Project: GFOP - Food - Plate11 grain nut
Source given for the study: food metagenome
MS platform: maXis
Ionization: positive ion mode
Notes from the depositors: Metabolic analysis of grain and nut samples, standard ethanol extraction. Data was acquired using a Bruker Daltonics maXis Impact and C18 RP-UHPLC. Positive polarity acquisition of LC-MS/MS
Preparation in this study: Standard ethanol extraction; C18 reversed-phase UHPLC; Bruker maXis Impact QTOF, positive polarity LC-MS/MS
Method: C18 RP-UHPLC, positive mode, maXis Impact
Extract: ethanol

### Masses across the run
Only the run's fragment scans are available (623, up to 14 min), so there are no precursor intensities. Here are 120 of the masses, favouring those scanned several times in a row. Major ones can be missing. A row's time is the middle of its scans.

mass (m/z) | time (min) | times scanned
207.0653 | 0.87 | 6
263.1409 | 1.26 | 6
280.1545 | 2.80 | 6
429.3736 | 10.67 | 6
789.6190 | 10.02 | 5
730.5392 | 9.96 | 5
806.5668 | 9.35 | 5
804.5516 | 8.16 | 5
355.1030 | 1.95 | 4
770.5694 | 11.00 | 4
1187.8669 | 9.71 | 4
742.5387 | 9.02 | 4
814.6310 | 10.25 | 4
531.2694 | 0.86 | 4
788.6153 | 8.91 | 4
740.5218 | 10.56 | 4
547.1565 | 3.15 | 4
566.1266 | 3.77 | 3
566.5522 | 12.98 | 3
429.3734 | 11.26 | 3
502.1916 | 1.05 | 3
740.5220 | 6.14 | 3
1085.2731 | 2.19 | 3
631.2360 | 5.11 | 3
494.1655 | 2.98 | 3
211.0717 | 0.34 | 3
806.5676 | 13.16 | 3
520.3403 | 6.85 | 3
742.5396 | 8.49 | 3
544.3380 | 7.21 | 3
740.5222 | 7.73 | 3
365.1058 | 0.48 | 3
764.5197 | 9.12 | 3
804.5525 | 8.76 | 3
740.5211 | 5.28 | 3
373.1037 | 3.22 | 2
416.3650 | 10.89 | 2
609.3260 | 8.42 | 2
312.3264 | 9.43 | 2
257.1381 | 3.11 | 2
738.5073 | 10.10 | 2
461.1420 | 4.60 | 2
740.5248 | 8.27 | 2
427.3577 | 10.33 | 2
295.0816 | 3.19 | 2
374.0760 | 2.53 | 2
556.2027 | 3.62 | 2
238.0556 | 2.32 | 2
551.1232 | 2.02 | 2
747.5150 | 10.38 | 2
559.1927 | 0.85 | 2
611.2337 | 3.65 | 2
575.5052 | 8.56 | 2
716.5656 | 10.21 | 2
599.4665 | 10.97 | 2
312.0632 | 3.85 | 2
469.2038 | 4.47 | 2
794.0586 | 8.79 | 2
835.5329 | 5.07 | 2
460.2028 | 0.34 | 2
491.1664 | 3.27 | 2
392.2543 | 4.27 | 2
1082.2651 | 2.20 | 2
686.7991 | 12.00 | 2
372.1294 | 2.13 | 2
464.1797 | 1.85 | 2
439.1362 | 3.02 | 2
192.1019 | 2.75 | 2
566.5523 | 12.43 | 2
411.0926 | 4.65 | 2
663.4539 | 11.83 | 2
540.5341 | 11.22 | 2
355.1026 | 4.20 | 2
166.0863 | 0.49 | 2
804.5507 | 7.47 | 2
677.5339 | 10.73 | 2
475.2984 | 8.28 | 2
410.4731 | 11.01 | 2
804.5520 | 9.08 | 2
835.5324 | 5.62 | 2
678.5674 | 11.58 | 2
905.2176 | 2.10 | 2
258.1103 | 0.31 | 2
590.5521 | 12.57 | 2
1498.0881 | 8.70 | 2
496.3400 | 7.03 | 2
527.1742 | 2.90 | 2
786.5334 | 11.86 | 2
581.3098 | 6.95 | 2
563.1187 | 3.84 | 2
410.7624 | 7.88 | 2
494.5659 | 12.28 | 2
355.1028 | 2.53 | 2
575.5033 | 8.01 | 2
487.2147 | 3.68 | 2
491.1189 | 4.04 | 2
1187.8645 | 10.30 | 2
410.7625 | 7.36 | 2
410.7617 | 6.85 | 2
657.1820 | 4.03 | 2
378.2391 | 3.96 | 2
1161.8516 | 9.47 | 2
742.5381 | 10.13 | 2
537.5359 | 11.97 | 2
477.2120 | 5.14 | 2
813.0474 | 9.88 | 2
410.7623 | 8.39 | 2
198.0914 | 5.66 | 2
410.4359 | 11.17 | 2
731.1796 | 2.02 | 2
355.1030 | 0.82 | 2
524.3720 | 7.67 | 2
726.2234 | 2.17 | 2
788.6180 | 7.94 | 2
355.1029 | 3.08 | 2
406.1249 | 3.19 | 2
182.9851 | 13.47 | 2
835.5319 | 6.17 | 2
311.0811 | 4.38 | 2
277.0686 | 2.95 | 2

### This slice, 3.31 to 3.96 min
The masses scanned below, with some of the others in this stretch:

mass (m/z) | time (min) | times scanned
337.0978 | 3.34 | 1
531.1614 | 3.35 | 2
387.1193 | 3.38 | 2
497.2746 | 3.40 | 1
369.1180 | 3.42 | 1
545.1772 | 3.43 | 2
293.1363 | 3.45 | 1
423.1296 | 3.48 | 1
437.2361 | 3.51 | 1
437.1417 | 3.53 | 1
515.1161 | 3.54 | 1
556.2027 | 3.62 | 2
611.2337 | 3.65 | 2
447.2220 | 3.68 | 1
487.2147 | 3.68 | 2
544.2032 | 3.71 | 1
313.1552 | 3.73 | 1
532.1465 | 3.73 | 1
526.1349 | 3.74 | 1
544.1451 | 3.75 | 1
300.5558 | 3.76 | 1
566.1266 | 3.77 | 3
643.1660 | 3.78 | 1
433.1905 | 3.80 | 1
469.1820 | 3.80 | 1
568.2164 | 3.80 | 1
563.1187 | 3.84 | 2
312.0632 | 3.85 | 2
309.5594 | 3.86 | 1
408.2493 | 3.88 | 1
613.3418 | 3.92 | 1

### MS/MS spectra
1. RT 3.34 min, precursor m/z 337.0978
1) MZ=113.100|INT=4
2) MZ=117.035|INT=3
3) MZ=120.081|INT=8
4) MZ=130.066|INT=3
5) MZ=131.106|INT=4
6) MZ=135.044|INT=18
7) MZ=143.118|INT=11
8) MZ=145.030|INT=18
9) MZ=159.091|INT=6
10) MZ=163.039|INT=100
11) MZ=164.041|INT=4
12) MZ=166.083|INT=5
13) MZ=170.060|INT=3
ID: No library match. No confident formula. Low-mass fragments fit 120.081 C8H10N+.

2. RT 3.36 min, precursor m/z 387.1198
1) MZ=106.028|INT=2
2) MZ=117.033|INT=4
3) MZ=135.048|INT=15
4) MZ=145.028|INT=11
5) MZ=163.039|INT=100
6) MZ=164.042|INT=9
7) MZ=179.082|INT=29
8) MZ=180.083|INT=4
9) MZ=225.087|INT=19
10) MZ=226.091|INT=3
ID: Best ion formula, uncertain: C19H19N2O7+. Confidence 0.54.
Fragment ions:
145.028 C9H5O2+
163.039 C9H7O3+
179.082 C9H11N2O2+
225.087 C10H13N2O4+ (C9H6O3 lost)

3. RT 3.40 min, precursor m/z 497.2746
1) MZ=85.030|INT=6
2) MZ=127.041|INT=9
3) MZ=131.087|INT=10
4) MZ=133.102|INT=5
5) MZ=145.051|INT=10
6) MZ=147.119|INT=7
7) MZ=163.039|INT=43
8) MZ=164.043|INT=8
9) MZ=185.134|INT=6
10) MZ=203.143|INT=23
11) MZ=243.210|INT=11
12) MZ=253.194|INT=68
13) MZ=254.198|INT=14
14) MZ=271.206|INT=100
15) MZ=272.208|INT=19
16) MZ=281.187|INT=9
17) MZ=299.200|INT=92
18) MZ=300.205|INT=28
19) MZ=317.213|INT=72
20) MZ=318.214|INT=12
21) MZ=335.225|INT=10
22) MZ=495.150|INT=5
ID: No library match. No confident formula. Low-mass fragments fit 145.051 C7H5N4+, 133.102 C10H13+.

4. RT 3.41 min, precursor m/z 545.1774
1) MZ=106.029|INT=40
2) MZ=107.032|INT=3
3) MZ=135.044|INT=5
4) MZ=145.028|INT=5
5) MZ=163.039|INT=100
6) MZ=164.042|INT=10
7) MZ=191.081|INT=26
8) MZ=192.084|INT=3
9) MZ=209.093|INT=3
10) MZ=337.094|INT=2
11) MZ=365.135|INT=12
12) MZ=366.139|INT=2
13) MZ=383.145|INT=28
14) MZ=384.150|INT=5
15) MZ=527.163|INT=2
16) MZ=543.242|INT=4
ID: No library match. Formula candidates: C26H29N2O11+, score 0.77. Top candidate: [M+H]+ of C26H28N2O11. If C26H29N2O11+: fragments: 383.145 C17H23N2O8+, 365.135 C17H21N2O7+, 191.081 C10H11N2O2+, 163.039 C9H7O3+, 145.028 C9H5O2+, 135.044 C8H7O2+, 106.029 C6H4NO+.

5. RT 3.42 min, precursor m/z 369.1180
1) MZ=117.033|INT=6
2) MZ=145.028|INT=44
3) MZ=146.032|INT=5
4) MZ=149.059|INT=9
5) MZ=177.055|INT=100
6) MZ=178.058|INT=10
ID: Tentatively 3-O-Feruloylquinic acid, COc1cc(C=CC(=O)OC2CC(O)(C(=O)O)CC(O)C2O)ccc1O (C17H20O9, [M+H]+). Confidence 0.68. Class: Organooxygen compounds.
Fragment ions:
117.033 C8H5O+
145.028 C9H5O2+
149.059 C9H9O2+
177.055 C10H9O3+ (C7H12O6 lost)
Structure candidates for C17H20O9 [M+H]+, most likely first:
3-O-Feruloylquinic acid, COc1cc(C=CC(=O)OC2CC(O)(C(=O)O)CC(O)C2O)ccc1O (0.68)
COc1ccc(C=CC(=O)OC2CC(O)(C(=O)O)CC(O)C2O)cc1O (0.08)
4-Feruloylquinic acid, COc1cc(C=CC(=O)OC2C(O)CC(O)(C(=O)O)CC2O)ccc1O (0.04)
not listed (0.20)

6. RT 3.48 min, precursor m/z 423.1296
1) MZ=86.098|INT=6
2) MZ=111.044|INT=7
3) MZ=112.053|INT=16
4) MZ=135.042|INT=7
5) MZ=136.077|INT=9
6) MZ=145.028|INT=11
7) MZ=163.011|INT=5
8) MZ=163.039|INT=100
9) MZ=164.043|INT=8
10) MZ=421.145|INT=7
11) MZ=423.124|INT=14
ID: Best ion formula, uncertain: C20H23O10+. Confidence 0.50.
Fragment ions:
111.044 C6H7O2+
145.028 C9H5O2+
163.039 C9H7O3+

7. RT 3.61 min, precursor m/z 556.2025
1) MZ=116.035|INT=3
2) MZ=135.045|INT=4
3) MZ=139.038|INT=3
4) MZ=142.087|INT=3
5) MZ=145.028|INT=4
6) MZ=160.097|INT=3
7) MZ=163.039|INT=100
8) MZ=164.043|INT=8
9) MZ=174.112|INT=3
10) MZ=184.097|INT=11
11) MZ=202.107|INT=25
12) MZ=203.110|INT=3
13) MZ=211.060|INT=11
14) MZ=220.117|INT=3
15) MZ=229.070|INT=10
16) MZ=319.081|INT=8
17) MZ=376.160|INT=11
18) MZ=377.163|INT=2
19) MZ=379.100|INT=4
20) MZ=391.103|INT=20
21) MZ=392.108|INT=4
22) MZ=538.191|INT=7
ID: Ion C25H34NO13+, likely [M+H]+ of C25H33NO13; structure open. Confidence 0.99.
Fragment ions:
163.039 C9H7O3+
184.097 C9H14NO3+
202.107 C9H16NO4+
211.060 C10H11O5+
229.070 C10H13O6+
319.081 C16H15O7+
376.160 C16H26NO9+ (C9H8O4 lost)
391.103 C19H19O9+ (C6H15NO4 lost)
538.191 C25H32NO12+ (H2O lost)

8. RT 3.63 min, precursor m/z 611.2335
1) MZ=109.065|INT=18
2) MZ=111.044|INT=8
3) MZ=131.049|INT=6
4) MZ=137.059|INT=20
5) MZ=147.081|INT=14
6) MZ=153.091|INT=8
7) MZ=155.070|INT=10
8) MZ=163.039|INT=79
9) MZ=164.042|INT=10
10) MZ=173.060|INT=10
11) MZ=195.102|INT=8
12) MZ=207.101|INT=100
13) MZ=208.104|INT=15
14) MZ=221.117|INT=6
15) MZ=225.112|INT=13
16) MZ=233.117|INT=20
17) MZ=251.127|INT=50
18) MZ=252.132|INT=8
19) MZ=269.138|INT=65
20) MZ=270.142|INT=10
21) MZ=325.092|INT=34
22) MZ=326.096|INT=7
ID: Best ion formula, uncertain: C29H39O14+. Confidence 0.87.
Fragment ions:
109.065 C7H9O+
111.044 C6H7O2+
131.049 C9H7O+
137.059 C8H9O2+
147.081 C10H11O+
153.091 C9H13O2+
155.070 C8H11O3+
163.039 C9H7O3+
173.060 C11H9O2+
195.102 C11H15O3+
207.101 C12H15O3+
221.117 C13H17O3+
225.112 C12H17O4+
233.117 C14H17O3+
251.127 C14H19O4+
269.138 C14H21O5+
325.092 C15H17O8+

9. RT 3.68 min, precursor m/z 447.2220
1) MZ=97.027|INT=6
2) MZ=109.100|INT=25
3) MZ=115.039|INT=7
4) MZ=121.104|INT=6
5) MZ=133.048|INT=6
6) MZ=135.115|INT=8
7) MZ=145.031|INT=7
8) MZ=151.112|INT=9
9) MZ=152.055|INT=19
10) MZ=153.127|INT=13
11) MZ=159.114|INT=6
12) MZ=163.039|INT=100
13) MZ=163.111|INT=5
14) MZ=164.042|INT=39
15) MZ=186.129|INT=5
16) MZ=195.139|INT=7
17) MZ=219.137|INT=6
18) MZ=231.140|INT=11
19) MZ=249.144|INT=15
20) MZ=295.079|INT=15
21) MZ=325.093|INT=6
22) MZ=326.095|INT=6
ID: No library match. No confident formula. Low-mass fragments fit 151.112 C10H15O+, 115.039 C5H7O3+.

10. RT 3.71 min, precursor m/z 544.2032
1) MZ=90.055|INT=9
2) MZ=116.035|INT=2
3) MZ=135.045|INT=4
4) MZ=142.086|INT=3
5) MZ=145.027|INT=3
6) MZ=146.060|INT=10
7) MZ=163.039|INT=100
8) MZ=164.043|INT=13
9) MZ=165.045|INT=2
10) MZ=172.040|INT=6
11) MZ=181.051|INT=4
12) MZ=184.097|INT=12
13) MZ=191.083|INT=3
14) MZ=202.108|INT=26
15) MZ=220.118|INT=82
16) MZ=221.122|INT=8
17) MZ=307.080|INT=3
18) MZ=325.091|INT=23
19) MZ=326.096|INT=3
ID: Ion C24H34NO13+, likely [M+H]+ of C24H33NO13; structure open. Confidence 0.98.
Fragment ions:
90.055 C3H8NO2+
146.060 C9H8NO+
163.039 C9H7O3+
172.040 C10H6NO2+
184.097 C9H14NO3+
202.108 C9H16NO4+
220.118 C9H18NO5+
325.091 C15H17O8+

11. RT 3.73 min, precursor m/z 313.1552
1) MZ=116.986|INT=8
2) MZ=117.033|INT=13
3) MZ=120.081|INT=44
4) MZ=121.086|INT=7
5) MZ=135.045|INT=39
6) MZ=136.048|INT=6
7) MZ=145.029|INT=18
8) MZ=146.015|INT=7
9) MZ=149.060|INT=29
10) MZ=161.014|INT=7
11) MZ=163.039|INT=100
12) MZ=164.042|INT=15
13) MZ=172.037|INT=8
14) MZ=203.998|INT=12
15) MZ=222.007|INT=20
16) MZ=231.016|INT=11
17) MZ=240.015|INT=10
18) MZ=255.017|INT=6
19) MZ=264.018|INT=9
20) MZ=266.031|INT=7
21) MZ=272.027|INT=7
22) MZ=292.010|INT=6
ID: Ion C18H21N2O3+, likely [M+H]+ of C18H20N2O3; structure open. Confidence 0.82.
Fragment ions:
117.033 C8H5O+ (C10H16N2O2 lost)
120.081 C8H10N+ (C10H11NO3 lost)
145.029 C9H5O2+ (C9H16N2O lost)
149.060 C9H9O2+ (C9H12N2O lost)
163.039 C9H7O3+ (C9H14N2 lost)

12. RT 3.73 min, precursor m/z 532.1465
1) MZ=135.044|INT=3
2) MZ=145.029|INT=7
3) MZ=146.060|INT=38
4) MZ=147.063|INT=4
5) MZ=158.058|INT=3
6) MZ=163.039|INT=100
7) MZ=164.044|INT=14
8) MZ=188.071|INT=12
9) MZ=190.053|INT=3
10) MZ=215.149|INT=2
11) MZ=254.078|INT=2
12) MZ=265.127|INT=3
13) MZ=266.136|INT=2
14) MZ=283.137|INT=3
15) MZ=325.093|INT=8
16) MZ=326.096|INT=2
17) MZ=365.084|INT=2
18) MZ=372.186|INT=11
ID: Best ion formula, uncertain: C25H26NO12+. Confidence 0.80.
Fragment ions:
145.029 C9H5O2+
146.060 C9H8NO+
163.039 C9H7O3+
188.071 C11H10NO2+
325.093 C15H17O8+

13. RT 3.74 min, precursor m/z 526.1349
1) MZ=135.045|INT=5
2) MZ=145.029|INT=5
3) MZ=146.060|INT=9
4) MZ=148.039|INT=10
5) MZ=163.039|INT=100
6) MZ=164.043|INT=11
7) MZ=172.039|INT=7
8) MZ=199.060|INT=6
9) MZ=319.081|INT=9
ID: Best ion formula, uncertain: C26H24NO11+. Confidence 0.83.
Fragment ions:
135.045 C8H7O2+
145.029 C9H5O2+
146.060 C9H8NO+
148.039 C8H6NO2+
163.039 C9H7O3+
172.039 C10H6NO2+
199.060 C9H11O5+
319.081 C16H15O7+
Structure candidates, most likely first:
O=C(C=Cc1ccc(O)c(O)c1)OC1CC(O)(C(=O)O)CC(O)C1OC(=O)CC1(O)C(=O)Nc2ccccc21 as [M+H-H2O]+ (0.21)
O=C(C=Cc1ccc(O)c(O)c1)OC1CC(O)(C(=O)O)CC(OC(=O)CC2(O)C(=O)Nc3ccccc32)C1O as [M+H-H2O]+ (0.12)
O=C(C=Cc1ccc(O)c(O)c1)OC1CC(C(=O)O)=CC(OC(=O)CC2(O)C(=O)Nc3ccccc32)C1O as [M+H]+ (in silico) (0.04)
not listed (0.63)

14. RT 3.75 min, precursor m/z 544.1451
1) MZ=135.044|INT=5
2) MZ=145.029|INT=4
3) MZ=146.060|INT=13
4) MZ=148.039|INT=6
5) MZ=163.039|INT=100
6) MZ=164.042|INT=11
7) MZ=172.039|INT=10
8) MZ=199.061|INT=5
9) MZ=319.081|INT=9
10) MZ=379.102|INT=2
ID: [M+H]+ of C26H25NO12; a weak lead is O=C(C=Cc1ccc(O)c(O)c1)OC1CC(O)(C(=O)O)CC(O)C1OC(=O)CC1(O)C(=O)Nc2ccccc21 or something close to it. Confidence 0.50.
Fragment ions:
135.044 C8H7O2+
145.029 C9H5O2+
146.060 C9H8NO+
148.039 C8H6NO2+
163.039 C9H7O3+
172.039 C10H6NO2+
199.061 C9H11O5+
319.081 C16H15O7+
Structure candidates for C26H25NO12 [M+H]+, most likely first:
O=C(C=Cc1ccc(O)c(O)c1)OC1CC(O)(C(=O)O)CC(O)C1OC(=O)CC1(O)C(=O)Nc2ccccc21 (0.21)
O=C(C=Cc1ccc(O)c(O)c1)OC1CC(O)(C(=O)O)CC(OC(=O)CC2(O)C(=O)Nc3ccccc32)C1O (0.18)
O=C(C=Cc1ccc(O)c(O)c1)OC1C(O)CC(O)(C(=O)O)CC1OC(=O)CC1(O)C(=O)Nc2ccccc21 (in silico) (0.04)
not listed (0.57)

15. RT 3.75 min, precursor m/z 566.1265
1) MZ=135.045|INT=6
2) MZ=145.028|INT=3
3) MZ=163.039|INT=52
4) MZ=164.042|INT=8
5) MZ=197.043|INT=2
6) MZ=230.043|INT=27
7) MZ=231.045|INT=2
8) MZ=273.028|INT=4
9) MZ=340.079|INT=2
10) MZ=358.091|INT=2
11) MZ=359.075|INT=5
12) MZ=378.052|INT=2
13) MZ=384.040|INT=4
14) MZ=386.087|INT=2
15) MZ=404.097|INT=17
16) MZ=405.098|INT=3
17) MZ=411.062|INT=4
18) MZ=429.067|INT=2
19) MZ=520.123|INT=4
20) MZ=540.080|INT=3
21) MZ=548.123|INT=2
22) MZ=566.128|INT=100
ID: Elutes with scan 14, and the two masses fit one molecule, C26H25NO12, as [M+H]+ there and [M+Na]+ here. That would make the ion C26H25NNaO12+.
Fragment ions:
135.045 C8H7O2+
145.028 C9H5O2+
163.039 C9H7O3+
230.043 C10H9NNaO4+
340.079 C16H15NNaO6+
359.075 C16H16NaO8+
404.097 C19H18NO9+ (C7H7NaO3 lost)
520.123 C25H23NNaO10+ (CH2O2 lost)
566.128 precursor
Structure candidates for C26H25NO12 [M+Na]+, most likely first:
O=C(C=Cc1ccc(O)c(O)c1)OC1CC(O)(C(=O)O)CC(OC(=O)CC2(O)C(=O)Nc3ccccc32)C1O (0.26)
O=C(C=Cc1ccc(O)c(O)c1)OC1CC(O)(C(=O)O)CC(O)C1OC(=O)CC1(O)C(=O)Nc2ccccc21 (0.24)
O=C(C=Cc1ccc(O)c(O)c1)OC1C(O)CC(O)(C(=O)O)CC1OC(=O)CC1(O)C(=O)Nc2ccccc21 (in silico) (0.03)
not listed (0.47)

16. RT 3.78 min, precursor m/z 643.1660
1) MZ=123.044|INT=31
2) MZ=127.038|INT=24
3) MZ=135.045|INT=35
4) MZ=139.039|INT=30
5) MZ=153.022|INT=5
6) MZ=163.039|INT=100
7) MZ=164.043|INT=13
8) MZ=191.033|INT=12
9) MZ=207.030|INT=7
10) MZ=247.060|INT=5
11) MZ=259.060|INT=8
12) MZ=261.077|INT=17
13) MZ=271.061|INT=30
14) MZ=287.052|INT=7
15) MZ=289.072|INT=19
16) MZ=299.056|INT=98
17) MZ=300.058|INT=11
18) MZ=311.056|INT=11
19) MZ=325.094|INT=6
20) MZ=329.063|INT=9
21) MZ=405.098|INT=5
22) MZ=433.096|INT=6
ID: Ion C31H31O15+, likely [M+H]+ of C31H30O15; structure open. Confidence 0.93.
Fragment ions:
123.044 C7H7O2+
127.038 C6H7O3+
139.039 C7H7O3+
163.039 C9H7O3+
191.033 C10H7O4+
247.060 C13H11O5+
259.060 C14H11O5+
261.077 C14H13O5+
271.061 C15H11O5+
289.072 C15H13O6+
299.056 C16H11O6+
311.056 C17H11O6+
405.098 C23H17O7+

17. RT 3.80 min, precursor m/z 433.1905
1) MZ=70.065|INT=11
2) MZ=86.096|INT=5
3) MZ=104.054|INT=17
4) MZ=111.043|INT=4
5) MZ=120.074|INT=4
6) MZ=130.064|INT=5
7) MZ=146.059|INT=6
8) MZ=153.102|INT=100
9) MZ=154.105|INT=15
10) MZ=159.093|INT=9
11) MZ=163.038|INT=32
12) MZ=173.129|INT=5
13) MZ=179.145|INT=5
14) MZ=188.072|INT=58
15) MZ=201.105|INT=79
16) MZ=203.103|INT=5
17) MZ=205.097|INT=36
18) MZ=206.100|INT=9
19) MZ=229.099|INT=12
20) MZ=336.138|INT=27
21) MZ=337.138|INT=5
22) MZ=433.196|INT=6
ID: [M+H]+ of C21H28N4O4S; probably CSCCC(NC(=O)C1CCCN1)C(=O)NC(Cc1c[nH]c2ccccc12)C(=O)O or a near isomer. Confidence 0.80. Class: Carboxylic acids and derivatives.
Fragment ions:
70.065 C4H8N+
86.096 C5H12N+
104.054 C4H10NS+
153.102 C8H13N2O+
163.038 C9H7O3+
173.129 C8H17N2O2+
188.072 C11H10NO2+
201.105 C9H17N2OS+
203.103 C8H15N2O4+
205.097 C11H13N2O2+
336.138 C16H22N3O3S+ (C5H7NO lost)
337.138 C20H21N2OS+
433.196 precursor

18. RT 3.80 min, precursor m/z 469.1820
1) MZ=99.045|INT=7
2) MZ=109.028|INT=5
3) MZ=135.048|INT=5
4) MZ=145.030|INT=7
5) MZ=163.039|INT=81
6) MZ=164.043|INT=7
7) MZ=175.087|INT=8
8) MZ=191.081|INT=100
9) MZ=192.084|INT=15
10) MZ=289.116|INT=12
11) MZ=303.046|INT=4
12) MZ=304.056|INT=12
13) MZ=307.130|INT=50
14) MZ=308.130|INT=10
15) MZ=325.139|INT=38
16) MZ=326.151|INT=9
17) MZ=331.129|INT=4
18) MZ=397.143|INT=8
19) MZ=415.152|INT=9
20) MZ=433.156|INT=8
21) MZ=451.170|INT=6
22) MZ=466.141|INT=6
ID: Best ion formula, uncertain: C21H29N2O10+. This scan alone may not settle the call. Confidence 0.83.
Fragment ions:
109.028 C6H5O2+
163.039 C9H7O3+
175.087 C10H11N2O+
191.081 C10H11N2O2+
289.116 C12H19NO7+•
303.046 C10H11N2O9+ (C11H18O lost)
307.130 C15H19N2O5+ (C6H10O5 lost)
325.139 C15H21N2O6+ (C6H8O4 lost)
331.129 C17H19N2O5+ (C4H10O5 lost)
415.152 C21H23N2O7+ (3 H2O lost)
451.170 C21H27N2O9+ (H2O lost)

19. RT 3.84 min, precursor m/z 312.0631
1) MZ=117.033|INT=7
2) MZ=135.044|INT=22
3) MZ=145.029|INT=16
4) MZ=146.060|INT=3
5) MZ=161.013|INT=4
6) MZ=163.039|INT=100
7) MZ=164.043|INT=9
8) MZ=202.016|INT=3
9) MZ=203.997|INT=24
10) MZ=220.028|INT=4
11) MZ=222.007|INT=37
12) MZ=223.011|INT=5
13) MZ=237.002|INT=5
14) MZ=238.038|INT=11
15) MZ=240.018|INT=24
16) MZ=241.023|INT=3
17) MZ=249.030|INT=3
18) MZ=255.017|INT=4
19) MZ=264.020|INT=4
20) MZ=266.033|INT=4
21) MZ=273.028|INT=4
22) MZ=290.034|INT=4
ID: Likely calcium adduct ion: CaC11H16N2O6+. Confidence 0.56.

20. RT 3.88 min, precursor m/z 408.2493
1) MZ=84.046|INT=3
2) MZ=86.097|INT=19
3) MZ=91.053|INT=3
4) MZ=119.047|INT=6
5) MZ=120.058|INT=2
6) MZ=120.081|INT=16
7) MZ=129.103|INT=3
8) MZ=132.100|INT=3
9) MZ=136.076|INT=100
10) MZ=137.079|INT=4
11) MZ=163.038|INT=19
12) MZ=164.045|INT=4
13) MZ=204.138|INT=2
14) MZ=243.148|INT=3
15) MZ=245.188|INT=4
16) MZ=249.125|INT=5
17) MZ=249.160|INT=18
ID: Ion C21H34N3O5+, likely [M+H]+ of C21H33N3O5; structure open. Confidence 0.95.
Fragment ions:
86.097 C5H12N+
120.081 C8H10N+
136.076 C8H10NO+
163.038 C9H7O3+
249.160 C14H21N2O2+ (C7H13NO3 lost)
Structure candidates for C21H33N3O5 [M+H]+, most likely first:
Tyr-Leu-Leu, CC(C)CC(NC(=O)C(CC(C)C)NC(=O)C(N)Cc1ccc(O)cc1)C(=O)O (0.19)
Neurotensin 11-13, CCC(C)C(NC(=O)C(N)Cc1ccc(O)cc1)C(=O)NC(CC(C)C)C(=O)O (0.12)
Tyr-Leu-Ile, CCC(C)C(NC(=O)C(CC(C)C)NC(=O)C(N)Cc1ccc(O)cc1)C(=O)O (0.05)
not listed (0.64)

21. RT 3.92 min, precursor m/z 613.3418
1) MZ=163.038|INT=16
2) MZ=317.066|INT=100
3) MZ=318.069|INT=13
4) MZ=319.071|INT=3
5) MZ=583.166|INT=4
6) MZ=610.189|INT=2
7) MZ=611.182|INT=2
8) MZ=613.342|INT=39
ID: Best ion formula, uncertain: C26H54NaO14+. Another ion of the same compound would help confirm this.

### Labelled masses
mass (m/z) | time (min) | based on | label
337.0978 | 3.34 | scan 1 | no label
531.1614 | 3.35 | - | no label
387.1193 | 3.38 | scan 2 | tentatively C19H19N2O7+
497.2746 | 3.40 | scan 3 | no label
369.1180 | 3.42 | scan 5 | tentatively 3-O-Feruloylquinic acid, C17H20O9 [M+H]+
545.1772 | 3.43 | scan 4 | no label
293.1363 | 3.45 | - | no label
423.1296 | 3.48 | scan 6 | tentatively C20H23O10+
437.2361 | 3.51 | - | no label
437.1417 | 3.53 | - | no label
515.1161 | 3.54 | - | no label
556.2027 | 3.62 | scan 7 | probably C25H33NO13 [M+H]+
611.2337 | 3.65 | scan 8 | tentatively C29H39O14+
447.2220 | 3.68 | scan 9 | no label
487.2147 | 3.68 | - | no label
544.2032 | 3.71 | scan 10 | probably C24H33NO13 [M+H]+
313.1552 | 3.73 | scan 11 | probably C18H20N2O3 [M+H]+
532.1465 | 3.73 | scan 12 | tentatively C25H26NO12+
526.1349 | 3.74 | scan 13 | tentatively C26H24NO11+
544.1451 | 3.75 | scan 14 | tentatively O=C(C=Cc1ccc(O)c(O)c1)OC1CC(O)(C(=O)O)CC(O)C1OC(=O)CC1(O)C(=O)Nc2ccccc21 or an isomer, C26H25NO12 [M+H]+
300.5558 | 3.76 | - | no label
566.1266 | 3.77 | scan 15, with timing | probably [M+Na]+ of the molecule that gives 544.1451 (C26H25NO12)
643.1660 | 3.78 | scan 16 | probably C31H30O15 [M+H]+
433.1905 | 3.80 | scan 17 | likely CSCCC(NC(=O)C1CCCN1)C(=O)NC(Cc1c[nH]c2ccccc12)C(=O)O or an isomer, C21H28N4O4S [M+H]+
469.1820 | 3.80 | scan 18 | tentatively C21H29N2O10+
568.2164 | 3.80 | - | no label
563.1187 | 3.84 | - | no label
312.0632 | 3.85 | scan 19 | probably a calcium adduct ion
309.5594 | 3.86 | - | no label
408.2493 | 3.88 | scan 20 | probably C21H33N3O5 [M+H]+
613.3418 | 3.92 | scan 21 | tentatively C26H54NaO14+

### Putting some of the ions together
- At 3.75 min, 2 masses probably come from one molecule, tentatively O=C(C=Cc1ccc(O)c(O)c1)OC1CC(O)(C(=O)O)CC(O)C1OC(=O)CC1(O)C(=O)Nc2ccccc21 or an isomer (C26H25NO12): 544.1451 [M+H]+ and 566.1266 [M+Na]+.